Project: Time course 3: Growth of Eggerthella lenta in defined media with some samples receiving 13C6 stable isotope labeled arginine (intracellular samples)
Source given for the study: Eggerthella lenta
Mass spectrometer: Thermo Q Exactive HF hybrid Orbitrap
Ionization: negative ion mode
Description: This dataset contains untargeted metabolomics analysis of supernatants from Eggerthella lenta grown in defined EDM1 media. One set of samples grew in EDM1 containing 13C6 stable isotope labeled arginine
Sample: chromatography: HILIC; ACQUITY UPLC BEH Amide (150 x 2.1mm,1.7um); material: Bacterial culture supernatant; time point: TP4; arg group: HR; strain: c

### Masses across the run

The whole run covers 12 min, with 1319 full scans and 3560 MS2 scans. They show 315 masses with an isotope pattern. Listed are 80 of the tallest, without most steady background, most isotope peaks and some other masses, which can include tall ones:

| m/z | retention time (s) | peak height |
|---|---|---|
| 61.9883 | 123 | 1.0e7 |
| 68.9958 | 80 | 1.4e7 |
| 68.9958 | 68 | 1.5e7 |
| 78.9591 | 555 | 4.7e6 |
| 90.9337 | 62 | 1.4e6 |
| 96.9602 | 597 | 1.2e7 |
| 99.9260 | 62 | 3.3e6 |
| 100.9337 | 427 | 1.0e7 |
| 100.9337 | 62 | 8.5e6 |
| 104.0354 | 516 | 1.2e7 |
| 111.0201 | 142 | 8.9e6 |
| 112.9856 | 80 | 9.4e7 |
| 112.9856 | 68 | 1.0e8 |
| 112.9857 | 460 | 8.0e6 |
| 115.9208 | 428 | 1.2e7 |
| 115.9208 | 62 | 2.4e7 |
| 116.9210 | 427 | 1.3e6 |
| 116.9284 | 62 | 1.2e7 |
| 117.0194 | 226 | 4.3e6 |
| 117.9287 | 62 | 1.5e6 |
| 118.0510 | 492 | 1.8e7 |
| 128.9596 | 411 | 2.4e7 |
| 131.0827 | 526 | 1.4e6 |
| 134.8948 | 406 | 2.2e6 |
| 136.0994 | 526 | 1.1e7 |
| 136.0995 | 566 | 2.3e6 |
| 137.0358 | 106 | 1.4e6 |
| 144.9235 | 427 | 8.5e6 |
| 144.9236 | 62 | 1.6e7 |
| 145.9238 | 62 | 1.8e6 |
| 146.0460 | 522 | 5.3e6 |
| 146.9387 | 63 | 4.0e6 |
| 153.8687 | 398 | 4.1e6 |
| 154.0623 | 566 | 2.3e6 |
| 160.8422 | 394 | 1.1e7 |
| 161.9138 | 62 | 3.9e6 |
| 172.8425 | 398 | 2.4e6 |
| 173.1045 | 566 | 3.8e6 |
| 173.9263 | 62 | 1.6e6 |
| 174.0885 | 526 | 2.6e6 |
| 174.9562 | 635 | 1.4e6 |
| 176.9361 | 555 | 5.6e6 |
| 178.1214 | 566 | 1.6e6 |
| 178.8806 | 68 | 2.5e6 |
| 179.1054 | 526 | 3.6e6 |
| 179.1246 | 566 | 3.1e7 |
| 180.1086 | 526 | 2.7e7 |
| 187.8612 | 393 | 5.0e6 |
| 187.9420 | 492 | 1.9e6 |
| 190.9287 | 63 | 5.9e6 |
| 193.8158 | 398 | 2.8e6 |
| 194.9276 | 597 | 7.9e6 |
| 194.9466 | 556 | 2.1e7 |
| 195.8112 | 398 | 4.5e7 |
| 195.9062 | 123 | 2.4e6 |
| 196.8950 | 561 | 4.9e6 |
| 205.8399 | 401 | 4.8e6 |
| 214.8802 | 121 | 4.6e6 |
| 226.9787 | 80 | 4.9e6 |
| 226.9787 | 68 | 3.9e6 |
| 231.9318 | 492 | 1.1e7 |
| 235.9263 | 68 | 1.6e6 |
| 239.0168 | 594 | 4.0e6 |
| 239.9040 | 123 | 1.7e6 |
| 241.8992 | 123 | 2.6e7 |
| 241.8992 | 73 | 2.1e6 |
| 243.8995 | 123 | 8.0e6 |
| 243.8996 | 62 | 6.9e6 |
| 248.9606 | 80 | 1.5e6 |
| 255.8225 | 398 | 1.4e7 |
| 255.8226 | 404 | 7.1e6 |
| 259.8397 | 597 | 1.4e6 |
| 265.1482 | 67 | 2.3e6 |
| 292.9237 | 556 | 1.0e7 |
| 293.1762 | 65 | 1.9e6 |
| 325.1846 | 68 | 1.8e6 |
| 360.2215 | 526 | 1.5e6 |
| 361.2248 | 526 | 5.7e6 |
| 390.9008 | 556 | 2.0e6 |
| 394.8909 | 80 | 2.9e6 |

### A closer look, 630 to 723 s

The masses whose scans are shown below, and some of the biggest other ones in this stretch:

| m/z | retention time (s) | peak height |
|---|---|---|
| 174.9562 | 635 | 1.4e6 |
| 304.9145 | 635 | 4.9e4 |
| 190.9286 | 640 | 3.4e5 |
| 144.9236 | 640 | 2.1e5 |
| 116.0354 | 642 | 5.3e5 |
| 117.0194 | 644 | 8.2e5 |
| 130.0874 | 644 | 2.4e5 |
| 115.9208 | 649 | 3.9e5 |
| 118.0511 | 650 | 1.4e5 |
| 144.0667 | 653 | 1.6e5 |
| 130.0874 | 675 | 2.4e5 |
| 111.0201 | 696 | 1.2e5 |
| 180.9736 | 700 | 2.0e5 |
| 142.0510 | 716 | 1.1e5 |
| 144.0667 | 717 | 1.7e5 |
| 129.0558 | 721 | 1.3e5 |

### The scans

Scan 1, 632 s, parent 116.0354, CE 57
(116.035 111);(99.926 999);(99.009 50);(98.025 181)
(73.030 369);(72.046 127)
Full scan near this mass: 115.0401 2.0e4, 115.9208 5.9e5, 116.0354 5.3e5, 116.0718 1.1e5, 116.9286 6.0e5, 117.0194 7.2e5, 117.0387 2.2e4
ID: The ion is C4H6NO3-. Much of the strong signal is not assigned to this ion. The spectrum may be mixed.

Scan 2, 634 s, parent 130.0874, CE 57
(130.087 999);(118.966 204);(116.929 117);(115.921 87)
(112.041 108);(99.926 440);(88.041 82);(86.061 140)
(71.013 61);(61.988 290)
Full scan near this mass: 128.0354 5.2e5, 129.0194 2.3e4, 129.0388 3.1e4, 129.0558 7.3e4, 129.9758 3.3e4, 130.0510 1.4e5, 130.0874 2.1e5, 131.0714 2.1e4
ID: The ion is C6H12NO2-. Much of the strong signal is not assigned to this ion.

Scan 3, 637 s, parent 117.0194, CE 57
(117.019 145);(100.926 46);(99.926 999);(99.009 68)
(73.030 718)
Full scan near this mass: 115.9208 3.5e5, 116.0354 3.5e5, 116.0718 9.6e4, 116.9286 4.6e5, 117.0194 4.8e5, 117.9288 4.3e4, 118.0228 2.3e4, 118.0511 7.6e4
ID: [M-H]- of C4H6O4, probably Succinic acid, O=C(O)CCC(=O)O. The spectrum may be mixed.

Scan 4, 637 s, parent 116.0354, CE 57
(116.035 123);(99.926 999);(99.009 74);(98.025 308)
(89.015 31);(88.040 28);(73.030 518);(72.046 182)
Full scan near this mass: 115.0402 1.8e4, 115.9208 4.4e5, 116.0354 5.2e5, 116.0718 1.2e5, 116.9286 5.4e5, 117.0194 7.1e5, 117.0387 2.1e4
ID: The ion is C4H6NO3-. (p = 1.00) The spectrum may be mixed.
Assigned peaks: 72.046 = C3H6NO- (CO2 lost); 73.030 = C3H5O2- (HNCO lost); 98.025 = C4H4NO2- (H2O lost); 99.009 = C4H3O3- (NH3 lost); 116.035 = C4H6NO3- (precursor)

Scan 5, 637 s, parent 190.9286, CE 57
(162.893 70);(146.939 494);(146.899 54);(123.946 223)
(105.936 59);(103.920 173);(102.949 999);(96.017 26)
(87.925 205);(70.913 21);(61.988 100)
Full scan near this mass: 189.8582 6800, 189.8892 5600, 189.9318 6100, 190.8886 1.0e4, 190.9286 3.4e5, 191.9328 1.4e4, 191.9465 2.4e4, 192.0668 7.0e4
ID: Reads as inorganic or metal-containing ion. (p = 0.80)

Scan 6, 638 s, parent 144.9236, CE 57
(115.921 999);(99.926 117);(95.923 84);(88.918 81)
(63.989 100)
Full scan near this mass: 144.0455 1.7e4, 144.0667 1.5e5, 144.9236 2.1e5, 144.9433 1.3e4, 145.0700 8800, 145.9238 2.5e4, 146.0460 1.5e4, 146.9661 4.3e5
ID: Reads as inorganic or metal-containing ion. (p = 0.80)

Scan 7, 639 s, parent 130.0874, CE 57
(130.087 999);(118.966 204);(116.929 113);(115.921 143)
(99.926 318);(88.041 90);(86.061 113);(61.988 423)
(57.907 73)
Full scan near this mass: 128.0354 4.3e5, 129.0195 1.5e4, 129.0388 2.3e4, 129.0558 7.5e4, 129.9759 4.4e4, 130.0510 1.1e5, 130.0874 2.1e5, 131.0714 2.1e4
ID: Ion formula probably C6H12NO2-. Much of the strong signal is not assigned to this ion.

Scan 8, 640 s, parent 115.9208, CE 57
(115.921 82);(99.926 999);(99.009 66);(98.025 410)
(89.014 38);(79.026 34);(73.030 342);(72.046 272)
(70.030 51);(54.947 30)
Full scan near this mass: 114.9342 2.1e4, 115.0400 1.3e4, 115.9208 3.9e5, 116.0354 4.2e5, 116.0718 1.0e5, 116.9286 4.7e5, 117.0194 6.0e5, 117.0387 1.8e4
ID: Not annotated. The spectrum may be mixed.

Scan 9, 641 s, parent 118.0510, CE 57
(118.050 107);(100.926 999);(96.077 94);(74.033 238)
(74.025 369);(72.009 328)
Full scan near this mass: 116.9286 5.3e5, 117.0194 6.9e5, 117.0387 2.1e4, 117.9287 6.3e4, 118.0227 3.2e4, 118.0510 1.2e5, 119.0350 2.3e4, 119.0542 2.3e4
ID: Precursor loses C2H6O to 72.009. The spectrum may be mixed.

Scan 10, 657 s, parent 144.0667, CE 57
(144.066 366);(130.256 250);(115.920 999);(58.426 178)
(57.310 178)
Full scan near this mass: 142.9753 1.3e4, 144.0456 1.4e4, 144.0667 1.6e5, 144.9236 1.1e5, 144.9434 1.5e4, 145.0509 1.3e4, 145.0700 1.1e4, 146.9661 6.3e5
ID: The ion is C6H10NO3-. This scan alone may not settle the call. Much of the strong signal is not assigned to this ion.

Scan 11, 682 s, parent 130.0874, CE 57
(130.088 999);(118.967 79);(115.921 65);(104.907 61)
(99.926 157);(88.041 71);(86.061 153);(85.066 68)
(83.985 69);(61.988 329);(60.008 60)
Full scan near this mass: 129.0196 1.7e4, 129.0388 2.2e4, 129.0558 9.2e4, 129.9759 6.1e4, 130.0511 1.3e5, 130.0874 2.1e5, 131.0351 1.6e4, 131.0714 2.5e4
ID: The ion is C6H12NO2-. The spectrum may be mixed.

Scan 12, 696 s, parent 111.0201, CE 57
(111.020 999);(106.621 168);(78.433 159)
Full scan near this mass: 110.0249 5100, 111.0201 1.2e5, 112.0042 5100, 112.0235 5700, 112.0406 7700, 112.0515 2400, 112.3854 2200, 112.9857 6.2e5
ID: The ion is C4H3N2O2-. This scan alone may not settle the call.

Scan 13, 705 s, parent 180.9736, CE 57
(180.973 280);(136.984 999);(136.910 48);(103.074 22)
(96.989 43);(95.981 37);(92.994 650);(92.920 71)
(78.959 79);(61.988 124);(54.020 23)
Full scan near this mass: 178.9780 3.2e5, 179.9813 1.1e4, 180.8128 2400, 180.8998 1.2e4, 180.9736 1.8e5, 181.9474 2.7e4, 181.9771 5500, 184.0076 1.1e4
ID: Reads as inorganic or metal-containing ion. (p = 0.80)

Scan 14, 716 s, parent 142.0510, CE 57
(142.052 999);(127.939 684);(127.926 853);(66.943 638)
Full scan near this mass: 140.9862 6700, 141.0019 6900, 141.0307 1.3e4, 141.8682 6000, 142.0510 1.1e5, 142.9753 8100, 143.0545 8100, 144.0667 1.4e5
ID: Ion formula probably C6H8NO3-. Much of the strong signal is not assigned to this ion.

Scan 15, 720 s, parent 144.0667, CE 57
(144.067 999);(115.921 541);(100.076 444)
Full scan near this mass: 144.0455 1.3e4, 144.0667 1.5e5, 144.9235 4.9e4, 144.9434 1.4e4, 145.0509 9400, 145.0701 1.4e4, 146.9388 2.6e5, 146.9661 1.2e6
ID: Ion formula probably C6H10NO3-.

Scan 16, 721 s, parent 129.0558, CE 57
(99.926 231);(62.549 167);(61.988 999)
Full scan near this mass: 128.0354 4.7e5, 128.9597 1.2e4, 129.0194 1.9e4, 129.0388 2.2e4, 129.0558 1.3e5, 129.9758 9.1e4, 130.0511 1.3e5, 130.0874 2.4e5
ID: Ion formula probably C6H9O3-. Much of the strong signal is not assigned to this ion.

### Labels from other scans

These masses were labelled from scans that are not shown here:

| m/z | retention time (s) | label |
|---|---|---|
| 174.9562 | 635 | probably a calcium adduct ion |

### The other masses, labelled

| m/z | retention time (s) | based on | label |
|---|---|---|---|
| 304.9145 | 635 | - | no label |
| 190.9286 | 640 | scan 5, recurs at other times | probably an inorganic or metal-containing ion (perhaps background, or a peak's tail) |
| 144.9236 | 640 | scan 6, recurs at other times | probably an inorganic or metal-containing ion (perhaps background, or a peak's tail) |
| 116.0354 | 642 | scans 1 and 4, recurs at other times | probably C4H6NO3- (the spectrum may be mixed) (perhaps background, or a peak's tail) |
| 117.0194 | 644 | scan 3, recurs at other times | likely Succinic acid, C4H6O4 [M-H]- (the spectrum may be mixed) (perhaps background, or a peak's tail) |
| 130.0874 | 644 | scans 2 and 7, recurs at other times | probably C6H12NO2- (the spectrum may be mixed) (perhaps background, or a peak's tail) |
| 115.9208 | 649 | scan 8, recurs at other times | no label (perhaps background, or a peak's tail) |
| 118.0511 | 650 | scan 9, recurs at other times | no label (perhaps background, or a peak's tail) |
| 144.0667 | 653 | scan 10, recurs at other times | probably C6H10NO3- (the spectrum may be mixed) (perhaps background, or a peak's tail) |
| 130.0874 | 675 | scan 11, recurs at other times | probably C6H12NO2- (the spectrum may be mixed) (perhaps background, or a peak's tail) |
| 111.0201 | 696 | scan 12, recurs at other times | probably C4H3N2O2- (perhaps background, or a peak's tail) |
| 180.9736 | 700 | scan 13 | probably an inorganic or metal-containing ion |
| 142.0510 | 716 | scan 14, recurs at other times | tentatively C6H8NO3- (the spectrum may be mixed) (perhaps background, or a peak's tail) |
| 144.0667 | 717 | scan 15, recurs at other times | tentatively C6H10NO3- (perhaps background, or a peak's tail) |
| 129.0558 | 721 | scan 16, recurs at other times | tentatively C6H9O3- (the spectrum may be mixed) (perhaps background, or a peak's tail) |